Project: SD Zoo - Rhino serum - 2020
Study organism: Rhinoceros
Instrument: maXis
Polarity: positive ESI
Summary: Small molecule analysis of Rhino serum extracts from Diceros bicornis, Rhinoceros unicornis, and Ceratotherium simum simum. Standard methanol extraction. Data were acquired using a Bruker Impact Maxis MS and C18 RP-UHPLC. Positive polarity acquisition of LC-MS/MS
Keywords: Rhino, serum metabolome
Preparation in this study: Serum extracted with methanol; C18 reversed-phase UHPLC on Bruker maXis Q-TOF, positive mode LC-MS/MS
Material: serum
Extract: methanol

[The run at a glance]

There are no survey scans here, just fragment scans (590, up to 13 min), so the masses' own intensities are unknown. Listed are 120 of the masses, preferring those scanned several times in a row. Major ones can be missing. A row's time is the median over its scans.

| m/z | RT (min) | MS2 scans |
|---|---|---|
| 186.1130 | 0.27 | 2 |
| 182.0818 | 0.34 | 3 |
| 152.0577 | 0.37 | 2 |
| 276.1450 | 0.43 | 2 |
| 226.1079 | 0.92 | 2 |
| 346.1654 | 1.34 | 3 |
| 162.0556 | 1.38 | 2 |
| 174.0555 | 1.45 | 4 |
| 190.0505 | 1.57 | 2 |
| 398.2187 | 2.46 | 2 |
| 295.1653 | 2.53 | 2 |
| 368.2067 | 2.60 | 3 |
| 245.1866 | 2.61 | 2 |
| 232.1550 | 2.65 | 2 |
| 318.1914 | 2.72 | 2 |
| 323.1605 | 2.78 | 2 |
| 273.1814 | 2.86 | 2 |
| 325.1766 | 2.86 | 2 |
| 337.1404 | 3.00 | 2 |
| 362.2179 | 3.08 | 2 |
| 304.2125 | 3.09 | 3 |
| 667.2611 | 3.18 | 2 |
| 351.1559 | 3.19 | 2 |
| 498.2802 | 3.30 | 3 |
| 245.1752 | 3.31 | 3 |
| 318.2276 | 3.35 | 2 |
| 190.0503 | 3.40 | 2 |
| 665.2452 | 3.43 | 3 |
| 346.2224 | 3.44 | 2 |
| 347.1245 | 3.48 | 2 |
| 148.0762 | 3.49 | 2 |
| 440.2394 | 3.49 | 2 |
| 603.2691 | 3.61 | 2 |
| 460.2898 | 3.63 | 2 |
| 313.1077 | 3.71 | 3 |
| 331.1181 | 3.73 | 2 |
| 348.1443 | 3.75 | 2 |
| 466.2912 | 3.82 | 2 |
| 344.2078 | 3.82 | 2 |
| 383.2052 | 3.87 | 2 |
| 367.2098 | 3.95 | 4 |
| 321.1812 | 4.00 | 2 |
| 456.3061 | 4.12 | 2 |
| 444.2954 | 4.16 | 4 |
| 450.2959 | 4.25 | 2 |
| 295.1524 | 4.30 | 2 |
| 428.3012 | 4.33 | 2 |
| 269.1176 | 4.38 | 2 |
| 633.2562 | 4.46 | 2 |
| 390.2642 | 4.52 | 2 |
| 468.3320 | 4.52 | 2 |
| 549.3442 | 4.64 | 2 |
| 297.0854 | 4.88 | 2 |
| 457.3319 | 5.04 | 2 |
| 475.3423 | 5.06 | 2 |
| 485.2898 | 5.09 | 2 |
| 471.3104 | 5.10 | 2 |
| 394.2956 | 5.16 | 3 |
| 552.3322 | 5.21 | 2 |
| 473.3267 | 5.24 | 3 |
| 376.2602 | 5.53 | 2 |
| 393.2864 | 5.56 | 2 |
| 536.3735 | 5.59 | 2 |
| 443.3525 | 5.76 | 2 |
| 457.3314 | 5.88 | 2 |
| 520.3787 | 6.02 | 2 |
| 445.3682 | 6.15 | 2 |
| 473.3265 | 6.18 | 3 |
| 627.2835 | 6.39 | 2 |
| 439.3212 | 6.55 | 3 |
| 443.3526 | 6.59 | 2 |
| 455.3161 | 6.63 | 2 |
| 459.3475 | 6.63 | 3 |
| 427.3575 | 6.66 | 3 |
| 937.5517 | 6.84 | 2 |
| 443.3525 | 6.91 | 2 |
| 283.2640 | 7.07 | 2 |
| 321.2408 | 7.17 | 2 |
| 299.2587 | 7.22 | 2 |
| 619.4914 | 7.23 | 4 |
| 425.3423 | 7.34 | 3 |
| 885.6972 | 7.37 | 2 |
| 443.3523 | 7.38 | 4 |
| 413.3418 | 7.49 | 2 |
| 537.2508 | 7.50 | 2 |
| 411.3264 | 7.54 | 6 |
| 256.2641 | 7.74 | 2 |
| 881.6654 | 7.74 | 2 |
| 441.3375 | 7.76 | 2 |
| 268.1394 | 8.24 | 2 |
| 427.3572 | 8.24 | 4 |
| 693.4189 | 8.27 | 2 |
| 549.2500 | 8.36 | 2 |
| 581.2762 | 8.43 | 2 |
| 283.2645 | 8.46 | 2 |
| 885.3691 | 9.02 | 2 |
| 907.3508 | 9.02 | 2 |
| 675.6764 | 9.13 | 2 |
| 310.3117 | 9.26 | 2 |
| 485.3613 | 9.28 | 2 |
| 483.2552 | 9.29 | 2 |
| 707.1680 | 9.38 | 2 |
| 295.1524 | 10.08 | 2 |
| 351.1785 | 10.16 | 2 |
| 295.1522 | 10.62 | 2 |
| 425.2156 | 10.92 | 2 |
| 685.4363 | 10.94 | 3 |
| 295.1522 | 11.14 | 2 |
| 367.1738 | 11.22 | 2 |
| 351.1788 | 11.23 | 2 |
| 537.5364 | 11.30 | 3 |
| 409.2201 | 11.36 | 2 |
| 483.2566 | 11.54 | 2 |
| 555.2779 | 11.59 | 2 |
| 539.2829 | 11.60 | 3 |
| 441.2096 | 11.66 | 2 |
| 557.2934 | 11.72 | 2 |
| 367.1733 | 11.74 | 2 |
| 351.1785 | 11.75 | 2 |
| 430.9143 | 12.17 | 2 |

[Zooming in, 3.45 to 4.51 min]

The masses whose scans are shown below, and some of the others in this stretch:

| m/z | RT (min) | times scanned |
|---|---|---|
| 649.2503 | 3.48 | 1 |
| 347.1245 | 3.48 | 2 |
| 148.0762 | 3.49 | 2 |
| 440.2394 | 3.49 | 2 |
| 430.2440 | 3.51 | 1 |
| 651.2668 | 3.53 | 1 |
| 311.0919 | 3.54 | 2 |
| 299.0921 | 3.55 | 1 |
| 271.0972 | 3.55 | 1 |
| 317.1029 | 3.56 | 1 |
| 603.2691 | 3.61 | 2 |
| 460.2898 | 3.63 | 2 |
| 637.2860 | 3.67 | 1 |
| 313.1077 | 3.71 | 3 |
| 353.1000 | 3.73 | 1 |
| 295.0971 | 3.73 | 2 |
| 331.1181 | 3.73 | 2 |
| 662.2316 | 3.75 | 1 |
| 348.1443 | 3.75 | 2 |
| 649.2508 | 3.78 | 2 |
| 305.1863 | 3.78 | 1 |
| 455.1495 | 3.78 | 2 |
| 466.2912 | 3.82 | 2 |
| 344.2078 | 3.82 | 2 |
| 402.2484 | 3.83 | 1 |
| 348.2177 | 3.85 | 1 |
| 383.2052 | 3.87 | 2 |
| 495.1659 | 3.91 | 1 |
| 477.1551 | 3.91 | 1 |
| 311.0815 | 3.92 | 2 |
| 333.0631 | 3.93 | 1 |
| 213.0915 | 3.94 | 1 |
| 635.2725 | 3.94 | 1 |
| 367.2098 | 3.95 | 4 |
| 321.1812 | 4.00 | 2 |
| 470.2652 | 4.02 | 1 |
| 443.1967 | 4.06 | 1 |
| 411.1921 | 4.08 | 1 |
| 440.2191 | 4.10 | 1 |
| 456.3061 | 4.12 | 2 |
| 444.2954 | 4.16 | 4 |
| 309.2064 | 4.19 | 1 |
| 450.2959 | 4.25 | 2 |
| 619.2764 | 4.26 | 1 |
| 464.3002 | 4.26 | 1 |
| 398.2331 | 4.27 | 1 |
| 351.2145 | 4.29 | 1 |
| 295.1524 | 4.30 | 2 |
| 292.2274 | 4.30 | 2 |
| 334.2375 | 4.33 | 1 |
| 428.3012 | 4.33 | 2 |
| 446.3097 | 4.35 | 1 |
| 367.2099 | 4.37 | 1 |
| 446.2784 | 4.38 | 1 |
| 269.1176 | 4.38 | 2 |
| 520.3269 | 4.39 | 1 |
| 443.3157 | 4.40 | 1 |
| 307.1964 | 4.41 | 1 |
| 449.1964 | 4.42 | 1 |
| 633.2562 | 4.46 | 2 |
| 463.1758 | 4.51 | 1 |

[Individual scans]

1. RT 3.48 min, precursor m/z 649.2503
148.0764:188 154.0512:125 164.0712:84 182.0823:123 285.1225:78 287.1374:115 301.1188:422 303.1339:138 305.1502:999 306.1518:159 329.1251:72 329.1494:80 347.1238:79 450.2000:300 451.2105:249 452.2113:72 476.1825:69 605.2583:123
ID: Formula candidates: C27H41N2O16+ 0.15.

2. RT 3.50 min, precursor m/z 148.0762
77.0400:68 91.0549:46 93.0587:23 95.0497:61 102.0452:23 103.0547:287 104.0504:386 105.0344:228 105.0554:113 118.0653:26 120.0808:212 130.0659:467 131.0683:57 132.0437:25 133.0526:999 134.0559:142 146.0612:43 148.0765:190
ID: 3-methyl-2-oxindole, C9H9NO, [M+H]+, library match (level 2). SMILES CC1C(=O)Nc2ccccc21 The isomer Cc1c(O)[nH]c2ccccc12 fits about as well. Belongs to Indoles and derivatives.
Fragment ions: 148.0765 C9H10NO+ precursor; 133.0526 C8H7NO+•; 130.0659 C9H8N+ loss of H2O; 120.0808 C8H10N+ loss of CO; 118.0653 C8H8N+ loss of CH2O; 105.0344 C7H5O+ loss of C2H5N; 104.0504 C7H6N+ loss of C2H4O; 103.0547 C8H7+ loss of CH3NO; 95.0497 C6H7O+ loss of C3H3N; 91.0549 C7H7+ loss of C2H3NO; 77.0400 C6H5+ loss of C3H5NO

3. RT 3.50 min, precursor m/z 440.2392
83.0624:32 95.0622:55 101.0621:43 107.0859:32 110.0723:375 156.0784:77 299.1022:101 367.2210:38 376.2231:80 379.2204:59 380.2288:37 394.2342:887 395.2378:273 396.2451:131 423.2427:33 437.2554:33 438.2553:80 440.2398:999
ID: Ion C21H34N3O7+, likely [M+H]+ of C21H33N3O7; structure open.
Fragment ions: 440.2398 C21H34N3O7+ precursor; 394.2342 C20H32N3O5+ loss of CH2O2; 299.1022 C13H17NO7+•; 156.0784 C6H10N3O2+; 110.0723 C5H8N3+

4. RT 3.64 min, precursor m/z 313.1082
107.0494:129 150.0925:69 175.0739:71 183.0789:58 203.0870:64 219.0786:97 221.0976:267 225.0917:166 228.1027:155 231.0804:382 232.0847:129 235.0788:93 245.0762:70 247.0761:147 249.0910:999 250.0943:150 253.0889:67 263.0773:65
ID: Ion C18H17O5+, likely [M+H]+ of C18H16O5; structure open.
Fragment ions: 253.0889 C16H13O3+ loss of C2H4O2; 249.0910 C17H13O2+ loss of CH2O2 + H2O; 247.0761 C17H11O2+; 231.0804 C17H11O+; 225.0917 C15H13O2+ loss of C3H4O3; 221.0976 C16H13O+ loss of C2H4O4; 203.0870 C16H11+ loss of C2H6O5; 107.0494 C7H7O+

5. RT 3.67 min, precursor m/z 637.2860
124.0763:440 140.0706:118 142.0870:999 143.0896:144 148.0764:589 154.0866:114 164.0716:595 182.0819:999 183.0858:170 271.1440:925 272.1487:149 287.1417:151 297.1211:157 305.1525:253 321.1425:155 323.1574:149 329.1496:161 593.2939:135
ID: Formula candidates: C31H40F3N4O7+ 0.10.

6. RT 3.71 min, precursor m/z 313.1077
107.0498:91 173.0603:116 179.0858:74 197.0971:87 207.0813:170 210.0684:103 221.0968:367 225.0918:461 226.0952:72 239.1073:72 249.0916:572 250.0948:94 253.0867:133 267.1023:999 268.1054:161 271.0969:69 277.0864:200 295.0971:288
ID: Ion C18H17O5+, likely [M+H]+ of C18H16O5; structure open.
Fragment ions: 295.0971 C18H15O4+ loss of H2O; 277.0864 C18H13O3+ loss of 2 H2O; 271.0969 C16H15O4+ loss of C2H2O; 267.1023 C17H15O3+ loss of CH2O2; 253.0867 C16H13O3+ loss of C2H4O2; 249.0916 C17H13O2+ loss of CH2O2 + H2O; 239.1073 C16H15O2+ loss of C2H2O3; 225.0918 C15H13O2+ loss of C3H4O3; 221.0968 C16H13O+ loss of C2H4O4; 210.0684 C14H10O2+•; 207.0813 C15H11O+ loss of C3H6O4; 197.0971 C14H13O+ loss of C4H4O4; 179.0858 C14H11+ loss of C4H6O5; 173.0603 C11H9O2+ loss of C7H8O3; 107.0498 C7H7O+

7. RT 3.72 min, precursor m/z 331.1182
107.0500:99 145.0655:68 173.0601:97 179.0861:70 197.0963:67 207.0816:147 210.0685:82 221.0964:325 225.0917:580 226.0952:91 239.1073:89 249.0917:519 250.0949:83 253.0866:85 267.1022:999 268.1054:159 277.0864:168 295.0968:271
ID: Ion C18H19O6+, likely [M+H]+ of C18H18O6; structure open.
Fragment ions: 295.0968 C18H15O4+ loss of 2 H2O; 277.0864 C18H13O3+ loss of 3 H2O; 267.1022 C17H15O3+ loss of CH2O2 + H2O; 253.0866 C16H13O3+ loss of C2H6O3; 249.0917 C17H13O2+; 239.1073 C16H15O2+ loss of C2H4O4; 225.0917 C15H13O2+ loss of C3H6O4; 221.0964 C16H13O+ loss of C2H6O5; 207.0816 C15H11O+ loss of C3H8O5; 197.0963 C14H13O+ loss of C4H6O5; 179.0861 C14H11+ loss of C4H8O6; 173.0601 C11H9O2+ loss of C7H10O4; 145.0655 C10H9O+ loss of C8H10O5; 107.0500 C7H7O+

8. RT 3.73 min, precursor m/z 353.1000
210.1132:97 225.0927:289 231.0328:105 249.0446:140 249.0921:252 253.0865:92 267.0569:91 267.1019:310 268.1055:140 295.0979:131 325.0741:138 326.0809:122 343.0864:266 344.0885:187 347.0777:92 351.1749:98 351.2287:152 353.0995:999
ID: Elutes with scan 7, and the two masses fit one molecule, C18H18O6, as [M+H]+ there and [M+Na]+ here. That would make the ion C18H18NaO6+.

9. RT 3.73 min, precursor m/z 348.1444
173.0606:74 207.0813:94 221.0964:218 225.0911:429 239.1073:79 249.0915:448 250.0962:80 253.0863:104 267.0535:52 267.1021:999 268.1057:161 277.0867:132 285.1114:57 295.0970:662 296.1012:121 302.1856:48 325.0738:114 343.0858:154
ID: Comes out with scan 7, and together they fit one molecule, C18H18O6, as [M+H]+ there and [M+NH4]+ here. The ion is then C18H22NO6+.
Fragment ions: 295.0970 C18H15O4+ loss of 2 H2O + NH3; 277.0867 C18H13O3+; 267.1021 C17H15O3+; 253.0863 C16H13O3+; 249.0915 C17H13O2+; 239.1073 C16H15O2+ loss of C2H7NO4; 225.0911 C15H13O2+ loss of C3H9NO4; 221.0964 C16H13O+; 207.0813 C15H11O+; 173.0606 C11H9O2+ loss of C7H13NO4

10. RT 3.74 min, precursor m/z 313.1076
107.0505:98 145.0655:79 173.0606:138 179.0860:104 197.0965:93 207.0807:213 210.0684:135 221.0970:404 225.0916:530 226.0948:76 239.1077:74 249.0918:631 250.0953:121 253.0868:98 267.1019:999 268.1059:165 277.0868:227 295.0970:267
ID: Comes out with scan 7, and the two masses fit one molecule, C18H18O6, as [M+H]+ there and [M+H-H2O]+ here. The ion is then C18H17O5+.
Fragment ions: 295.0970 C18H15O4+ loss of H2O; 277.0868 C18H13O3+ loss of 2 H2O; 267.1019 C17H15O3+ loss of CH2O2; 253.0868 C16H13O3+ loss of C2H4O2; 249.0918 C17H13O2+ loss of CH2O2 + H2O; 239.1077 C16H15O2+ loss of C2H2O3; 225.0916 C15H13O2+ loss of C3H4O3; 221.0970 C16H13O+ loss of C2H4O4; 210.0684 C14H10O2+•; 207.0807 C15H11O+ loss of C3H6O4; 197.0965 C14H13O+ loss of C4H4O4; 179.0860 C14H11+ loss of C4H6O5; 173.0606 C11H9O2+ loss of C7H8O3; 145.0655 C10H9O+ loss of C8H8O4; 107.0505 C7H7O+

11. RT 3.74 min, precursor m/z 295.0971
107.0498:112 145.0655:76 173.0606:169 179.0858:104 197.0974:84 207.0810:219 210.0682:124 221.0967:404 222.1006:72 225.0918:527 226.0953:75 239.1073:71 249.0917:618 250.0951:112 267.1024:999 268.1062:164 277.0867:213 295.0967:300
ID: Appears at about the same time as scan 4, and the two masses fit one molecule, C18H16O5, as [M+H]+ there and [M+H-H2O]+ here. That would make the ion C18H15O4+.
Fragment ions: 295.0967 C18H15O4+ precursor; 277.0867 C18H13O3+ loss of H2O; 267.1024 C17H15O3+ loss of CO; 249.0917 C17H13O2+ loss of CH2O2; 239.1073 C16H15O2+ loss of C2O2; 225.0918 C15H13O2+ loss of C3H2O2; 221.0967 C16H13O+ loss of C2H2O3; 210.0682 C14H10O2+•; 207.0810 C15H11O+ loss of C3H4O3; 197.0974 C14H13O+ loss of C4H2O3; 179.0858 C14H11+ loss of C4H4O4; 173.0606 C11H9O2+ loss of C7H6O2; 145.0655 C10H9O+ loss of C8H6O3; 107.0498 C7H7O+ loss of C11H8O3

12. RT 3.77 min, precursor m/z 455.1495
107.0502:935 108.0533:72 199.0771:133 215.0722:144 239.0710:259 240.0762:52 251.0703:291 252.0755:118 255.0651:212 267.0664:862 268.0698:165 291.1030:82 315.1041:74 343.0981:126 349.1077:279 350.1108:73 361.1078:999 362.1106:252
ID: Ion C28H23O6+, likely [M+H]+ of C28H22O6; structure open.
Fragment ions: 361.1078 C22H17O5+ loss of C6H6O; 349.1077 C21H17O5+ loss of C7H6O; 343.0981 C22H15O4+ loss of C6H8O2; 315.1041 C21H15O3+ loss of C7H8O3; 291.1030 C19H15O3+ loss of C9H8O3; 267.0664 C16H11O4+ loss of C12H12O2; 255.0651 C15H11O4+; 251.0703 C16H11O3+; 239.0710 C15H11O3+; 215.0722 C13H11O3+; 199.0771 C13H11O2+; 107.0502 C7H7O+
Chance of each structure for C28H22O6 [M+H]+: Ampelopsin F, Oc1ccc(C2c3c(O)cc(O)cc3C3c4c(O)cc(O)cc4C2C3c2ccc(O)cc2)cc1 (0.12); Oc1ccc(CC2=C(c3cc(O)cc(O)c3)C(c3ccc(O)cc3)c3c(O)cc(O)cc32)cc1 (0.07); Pallidol, Oc1ccc(C2c3c(O)cc(O)cc3C3C(c4ccc(O)cc4)c4c(O)cc(O)cc4C23)cc1 (0.04); Ampelopsin D, Oc1ccc(C=C2c3cc(O)cc(O)c3C(c3cc(O)cc(O)c3)C2c2ccc(O)cc2)cc1 (0.03); other (0.74)

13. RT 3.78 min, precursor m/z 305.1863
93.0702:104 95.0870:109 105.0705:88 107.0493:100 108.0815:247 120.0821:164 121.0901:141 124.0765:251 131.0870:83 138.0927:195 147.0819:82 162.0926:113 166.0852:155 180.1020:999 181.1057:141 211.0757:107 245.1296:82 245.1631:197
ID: Best ion formula, uncertain: C17H25N2O3+. This spectrum alone may not be enough to confirm it.
Fragment ions: 245.1296 C14H17N2O2+ loss of C3H8O; 180.1020 C10H14NO2+ loss of C7H11NO; 162.0926 C10H12NO+ loss of C7H13NO2; 147.0819 C10H11O+ loss of C7H14N2O2; 138.0927 C8H12NO+ loss of C9H13NO2; 131.0870 C10H11+ loss of C7H14N2O3; 124.0765 C7H10NO+ loss of C10H15NO2; 121.0901 C8H11N+•; 120.0821 C8H10N+ loss of C9H15NO3; 108.0815 C7H10N+ loss of C10H15NO3; 107.0493 C7H7O+ loss of C10H18N2O2; 105.0705 C8H9+; 95.0870 C7H11+; 93.0702 C7H9+

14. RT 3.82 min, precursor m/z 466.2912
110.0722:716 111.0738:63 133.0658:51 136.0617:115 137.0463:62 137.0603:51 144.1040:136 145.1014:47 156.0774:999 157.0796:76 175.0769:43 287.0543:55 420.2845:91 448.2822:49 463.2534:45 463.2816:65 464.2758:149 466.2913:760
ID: Best ion formula, uncertain: C24H40N3O6+.
Fragment ions: 466.2913 C24H40N3O6+ precursor; 448.2822 C24H38N3O5+ loss of H2O; 175.0769 C11H11O2+; 156.0774 C6H10N3O2+; 145.1014 C11H13+; 137.0603 C8H9O2+; 137.0463 C4H9O5+; 136.0617 C4H10NO4+; 133.0658 C9H9O+; 110.0722 C5H8N3+

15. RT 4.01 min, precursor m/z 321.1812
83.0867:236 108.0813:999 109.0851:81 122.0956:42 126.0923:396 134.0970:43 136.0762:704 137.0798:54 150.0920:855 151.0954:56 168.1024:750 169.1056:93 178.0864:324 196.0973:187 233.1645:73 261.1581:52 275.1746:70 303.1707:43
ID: Ion C17H25N2O4+, likely [M+H]+ of C17H24N2O4; structure open.
Fragment ions: 303.1707 C17H23N2O3+ loss of H2O; 233.1645 C14H21N2O+ loss of C3H4O3; 196.0973 C10H14NO3+ loss of C7H11NO; 178.0864 C10H12NO2+ loss of C7H13NO2; 168.1024 C9H14NO2+ loss of C8H11NO2; 150.0920 C9H12NO+ loss of C8H13NO3; 136.0762 C8H10NO+ loss of C9H15NO3; 134.0970 C9H12N+ loss of C8H13NO4; 126.0923 C7H12NO+ loss of C10H13NO3; 108.0813 C7H10N+; 83.0867 C6H11+

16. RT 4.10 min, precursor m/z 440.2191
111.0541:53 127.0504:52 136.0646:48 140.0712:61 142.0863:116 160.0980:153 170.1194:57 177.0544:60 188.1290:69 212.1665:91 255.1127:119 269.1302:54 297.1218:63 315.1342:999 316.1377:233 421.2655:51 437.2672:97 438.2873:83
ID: Best ion formula, uncertain: C24H30N3O5+.
Fragment ions: 315.1342 C17H19N2O4+ loss of C7H11NO; 269.1302 C16H17N2O2+ loss of C8H13NO3; 255.1127 C15H15N2O2+ loss of C9H15NO3; 212.1665 C12H22NO2+; 188.1290 C9H18NO3+; 170.1194 C9H16NO2+; 160.0980 C7H14NO3+; 142.0863 C7H12NO2+; 140.0712 C7H10NO2+; 127.0504 C5H7N2O2+

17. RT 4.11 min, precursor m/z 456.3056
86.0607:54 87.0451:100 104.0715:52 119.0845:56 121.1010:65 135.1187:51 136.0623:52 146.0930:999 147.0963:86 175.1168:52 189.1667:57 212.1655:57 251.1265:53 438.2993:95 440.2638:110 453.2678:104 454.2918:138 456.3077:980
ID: Low-mass fragments fit 135.1187 C10H15+, 104.0715 C4H10NO2+, 87.0451 C4H7O2+, 86.0607 C4H8NO+.

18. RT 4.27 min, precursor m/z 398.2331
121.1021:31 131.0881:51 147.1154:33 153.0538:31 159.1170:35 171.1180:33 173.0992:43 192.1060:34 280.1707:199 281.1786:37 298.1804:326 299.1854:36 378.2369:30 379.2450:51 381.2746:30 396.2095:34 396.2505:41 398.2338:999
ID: Best ion formula, uncertain: C24H32NO4+.
Fragment ions: 398.2338 C24H32NO4+ precursor; 298.1804 C19H24NO2+ loss of C5H8O2; 281.1786 C19H23NO+•; 280.1707 C19H22NO+ loss of C5H10O3; 171.1180 C13H15+; 159.1170 C12H15+; 121.1021 C9H13+

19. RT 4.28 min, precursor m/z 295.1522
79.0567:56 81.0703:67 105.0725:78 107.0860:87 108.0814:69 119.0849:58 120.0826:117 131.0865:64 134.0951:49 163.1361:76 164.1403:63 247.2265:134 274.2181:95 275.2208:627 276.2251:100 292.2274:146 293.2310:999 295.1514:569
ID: Low-mass fragments fit 131.0865 C10H11+, 108.0814 C7H10N+, 107.0860 C8H11+, 81.0703 C6H9+.

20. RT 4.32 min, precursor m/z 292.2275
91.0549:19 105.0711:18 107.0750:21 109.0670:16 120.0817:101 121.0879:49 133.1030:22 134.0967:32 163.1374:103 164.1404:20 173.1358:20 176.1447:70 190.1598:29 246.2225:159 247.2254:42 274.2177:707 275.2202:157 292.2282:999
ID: Ion C18H30NO2+, likely [M+H]+ of C18H29NO2; structure open.
Fragment ions: 292.2282 C18H30NO2+ precursor; 274.2177 C18H28NO+ loss of H2O; 246.2225 C17H28N+ loss of CH2O2; 190.1598 C13H20N+ loss of C5H10O2; 176.1447 C12H18N+ loss of C6H12O2; 163.1374 C11H17N+•; 134.0967 C9H12N+ loss of C9H18O2; 120.0817 C8H10N+ loss of C10H20O2

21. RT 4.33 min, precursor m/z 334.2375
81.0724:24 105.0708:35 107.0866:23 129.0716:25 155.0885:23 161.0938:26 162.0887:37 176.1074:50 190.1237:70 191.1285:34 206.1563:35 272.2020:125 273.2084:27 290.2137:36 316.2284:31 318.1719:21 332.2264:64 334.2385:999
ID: Composition C20H32NO3+; not identified further.
Fragment ions: 334.2385 C20H32NO3+ precursor; 316.2284 C20H30NO2+ loss of H2O; 290.2137 C18H28NO2+ loss of C2H4O; 273.2084 C18H27NO+•; 272.2020 C18H26NO+ loss of C2H6O2; 206.1563 C13H20NO+ loss of C7H12O2; 190.1237 C12H16NO+ loss of C8H16O2; 176.1074 C11H14NO+ loss of C9H18O2; 129.0716 C10H9+; 107.0866 C8H11+; 105.0708 C8H9+

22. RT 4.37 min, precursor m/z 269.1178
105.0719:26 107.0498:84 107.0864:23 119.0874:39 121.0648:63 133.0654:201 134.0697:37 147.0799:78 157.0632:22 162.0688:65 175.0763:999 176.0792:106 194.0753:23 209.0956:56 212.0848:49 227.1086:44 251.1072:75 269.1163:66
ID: Composition C17H17O3+; not identified further.
Fragment ions: 269.1163 C17H17O3+ precursor; 251.1072 C17H15O2+ loss of H2O; 227.1086 C15H15O2+ loss of C2H2O; 175.0763 C11H11O2+ loss of C6H6O; 133.0654 C9H9O+ loss of C8H8O2; 121.0648 C8H9O+ loss of C9H8O2; 107.0498 C7H7O+ loss of C10H10O2

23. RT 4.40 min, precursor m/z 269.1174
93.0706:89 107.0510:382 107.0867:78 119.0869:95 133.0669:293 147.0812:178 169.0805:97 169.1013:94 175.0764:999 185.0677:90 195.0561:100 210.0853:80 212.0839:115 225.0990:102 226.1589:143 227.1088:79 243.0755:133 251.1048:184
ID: Composition C17H17O3+; not identified further.
Fragment ions: 227.1088 C15H15O2+ loss of C2H2O; 212.0839 C14H12O2+•; 175.0764 C11H11O2+ loss of C6H6O; 169.1013 C13H13+ loss of C4H4O3; 147.0812 C10H11O+ loss of C7H6O2; 119.0869 C9H11+ loss of C8H6O3; 107.0867 C8H11+ loss of C9H6O3; 93.0706 C7H9+ loss of C10H8O3

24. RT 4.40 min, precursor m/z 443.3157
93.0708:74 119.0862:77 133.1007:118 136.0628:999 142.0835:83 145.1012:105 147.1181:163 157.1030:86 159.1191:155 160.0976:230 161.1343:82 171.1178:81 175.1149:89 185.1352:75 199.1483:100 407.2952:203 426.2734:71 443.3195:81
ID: Best ion formula, uncertain: C28H43O4+. Some main peaks are unassigned, so the spectrum may be mixed.

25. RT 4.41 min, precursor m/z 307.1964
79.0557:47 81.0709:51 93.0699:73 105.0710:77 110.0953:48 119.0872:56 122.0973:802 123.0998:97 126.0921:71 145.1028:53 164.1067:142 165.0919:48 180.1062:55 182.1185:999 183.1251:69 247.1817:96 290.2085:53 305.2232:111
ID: Low-mass fragments fit 145.1028 C11H13+, 122.0973 C8H12N+, 119.0872 C9H11+, 105.0710 C8H9+, 93.0699 C7H9+, 81.0709 C6H9+.

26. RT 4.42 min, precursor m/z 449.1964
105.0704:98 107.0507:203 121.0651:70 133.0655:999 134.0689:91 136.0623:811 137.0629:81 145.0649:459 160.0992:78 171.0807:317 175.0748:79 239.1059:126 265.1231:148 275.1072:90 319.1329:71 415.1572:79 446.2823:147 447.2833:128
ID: Low-mass fragments fit 107.0507 C7H7O+, 105.0704 C8H9+. Formula candidates: C19H33N2O8S+ 0.12.

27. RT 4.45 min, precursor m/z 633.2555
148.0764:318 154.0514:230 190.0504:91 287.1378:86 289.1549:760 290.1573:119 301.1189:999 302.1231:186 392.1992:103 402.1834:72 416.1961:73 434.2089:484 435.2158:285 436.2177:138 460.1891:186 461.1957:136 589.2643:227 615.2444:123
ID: Ion C33H37N4O9+, likely [M+H]+ of C33H36N4O9; structure open. Class: Tetrapyrroles and derivatives.
Fragment ions: 615.2444 C33H35N4O8+ loss of H2O; 460.1891 C26H26N3O5+ loss of C7H11NO4; 435.2158 C22H31N2O7+ loss of C11H6N2O2; 434.2089 C25H28N3O4+ loss of C8H9NO5; 402.1834 C24H24N3O3+; 392.1992 C23H26N3O3+; 301.1189 C16H17N2O4+; 289.1549 C16H21N2O3+; 287.1378 C11H19N4O5+; 190.0504 C10H8NO3+; 154.0514 C7H8NO3+; 148.0764 C9H10NO+

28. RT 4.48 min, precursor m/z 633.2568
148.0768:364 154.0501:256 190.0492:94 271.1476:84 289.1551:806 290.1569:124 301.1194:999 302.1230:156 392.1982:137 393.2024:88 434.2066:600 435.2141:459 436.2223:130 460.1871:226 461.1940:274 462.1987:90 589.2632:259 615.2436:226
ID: Ion C33H37N4O9+, likely [M+H]+ of C33H36N4O9; structure open. Class: Tetrapyrroles and derivatives.
Fragment ions: 461.1940 C23H29N2O8+ loss of C10H8N2O; 434.2066 C22H30N2O7+•; 392.1982 C23H26N3O3+; 301.1194 C16H17N2O4+; 289.1551 C16H21N2O3+; 271.1476 C16H19N2O2+; 154.0501 C7H8NO3+; 148.0768 C9H10NO+

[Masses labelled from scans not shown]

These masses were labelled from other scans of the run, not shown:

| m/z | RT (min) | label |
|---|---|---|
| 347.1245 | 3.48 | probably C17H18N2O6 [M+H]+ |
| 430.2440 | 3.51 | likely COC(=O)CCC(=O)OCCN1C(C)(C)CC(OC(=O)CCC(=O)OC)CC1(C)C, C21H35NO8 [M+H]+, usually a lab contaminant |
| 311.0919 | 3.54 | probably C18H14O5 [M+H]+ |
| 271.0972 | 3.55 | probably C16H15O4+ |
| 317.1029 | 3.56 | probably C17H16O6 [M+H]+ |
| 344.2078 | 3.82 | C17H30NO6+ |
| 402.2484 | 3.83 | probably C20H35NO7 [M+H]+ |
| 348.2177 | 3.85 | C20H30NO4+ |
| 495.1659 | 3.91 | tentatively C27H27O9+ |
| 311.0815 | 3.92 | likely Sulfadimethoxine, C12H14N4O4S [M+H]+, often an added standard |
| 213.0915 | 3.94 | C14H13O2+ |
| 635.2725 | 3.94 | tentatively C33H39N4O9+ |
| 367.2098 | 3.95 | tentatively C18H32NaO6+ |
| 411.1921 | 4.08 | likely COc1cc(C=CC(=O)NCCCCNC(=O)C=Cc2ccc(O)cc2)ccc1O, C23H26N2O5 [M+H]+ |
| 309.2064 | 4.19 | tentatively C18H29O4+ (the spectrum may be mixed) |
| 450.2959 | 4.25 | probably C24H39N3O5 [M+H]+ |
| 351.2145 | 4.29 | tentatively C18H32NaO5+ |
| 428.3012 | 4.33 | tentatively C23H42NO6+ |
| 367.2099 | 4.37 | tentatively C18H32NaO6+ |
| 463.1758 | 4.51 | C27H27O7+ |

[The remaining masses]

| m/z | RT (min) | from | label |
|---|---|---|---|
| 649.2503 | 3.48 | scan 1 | unknown |
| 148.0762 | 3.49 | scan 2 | putatively 3-methyl-2-oxindole or an isomer, C9H9NO [M+H]+ |
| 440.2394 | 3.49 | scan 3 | probably C21H33N3O7 [M+H]+ |
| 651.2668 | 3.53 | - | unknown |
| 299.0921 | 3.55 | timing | probably [M+H-H2O]+ of the molecule that gives 317.1029 (C17H16O6) |
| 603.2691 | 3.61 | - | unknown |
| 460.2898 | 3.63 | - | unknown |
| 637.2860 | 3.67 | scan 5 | unknown |
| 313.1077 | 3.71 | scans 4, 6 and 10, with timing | probably [M+H-H2O]+ of the molecule that gives 331.1181 (C18H18O6) |
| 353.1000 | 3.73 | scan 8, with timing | probably [M+Na]+ of the molecule that gives 331.1181 (C18H18O6) |
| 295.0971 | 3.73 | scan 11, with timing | probably [M+H-2H2O]+ of the molecule that gives 331.1181 (C18H18O6) |
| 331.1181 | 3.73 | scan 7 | probably C18H18O6 [M+H]+ |
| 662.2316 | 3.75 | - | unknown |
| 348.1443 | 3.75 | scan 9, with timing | probably [M+NH4]+ of the molecule that gives 331.1181 (C18H18O6) |
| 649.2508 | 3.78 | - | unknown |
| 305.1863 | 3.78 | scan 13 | tentatively C17H25N2O3+ |
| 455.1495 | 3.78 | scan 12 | probably C28H22O6 [M+H]+ |
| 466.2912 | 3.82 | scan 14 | tentatively C24H40N3O6+ |
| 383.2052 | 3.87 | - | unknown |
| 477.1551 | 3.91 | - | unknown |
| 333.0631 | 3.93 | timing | probably [M+Na]+ of the molecule that gives 311.0815 (likely Sulfadimethoxine), often an added standard |
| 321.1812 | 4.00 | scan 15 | probably C17H24N2O4 [M+H]+ |
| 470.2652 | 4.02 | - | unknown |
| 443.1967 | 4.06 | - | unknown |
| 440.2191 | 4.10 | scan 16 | tentatively C24H30N3O5+ |
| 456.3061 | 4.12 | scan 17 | unknown |
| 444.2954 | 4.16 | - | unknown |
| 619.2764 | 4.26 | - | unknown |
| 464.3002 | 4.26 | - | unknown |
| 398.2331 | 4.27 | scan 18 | tentatively C24H32NO4+ |
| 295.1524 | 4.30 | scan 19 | unknown |
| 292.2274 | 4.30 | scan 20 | probably C18H29NO2 [M+H]+ |
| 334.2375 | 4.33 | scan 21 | C20H32NO3+ |
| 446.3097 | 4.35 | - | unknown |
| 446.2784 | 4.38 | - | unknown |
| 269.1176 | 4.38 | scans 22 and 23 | C17H17O3+ |
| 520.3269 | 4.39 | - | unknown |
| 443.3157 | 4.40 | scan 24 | tentatively C28H43O4+ (the spectrum may be mixed) |
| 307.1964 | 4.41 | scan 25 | unknown |
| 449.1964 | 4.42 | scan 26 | unknown |
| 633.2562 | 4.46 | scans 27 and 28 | probably C33H36N4O9 [M+H]+ |

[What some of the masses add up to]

- At 3.56 min, 2 masses probably come from one molecule, C17H16O6: 317.1029 [M+H]+ and 299.0921 [M+H-H2O]+.
- At 3.73 min, 5 masses probably come from one molecule, C18H18O6: 331.1181 [M+H]+, 353.1000 [M+Na]+, 348.1443 [M+NH4]+, 313.1077 [M+H-H2O]+ and 295.0971 [M+H-2H2O]+.
- At 3.92 min, 2 masses probably come from one molecule, likely Sulfadimethoxine (C12H14N4O4S), often an added standard: 311.0815 [M+H]+ and 333.0631 [M+Na]+.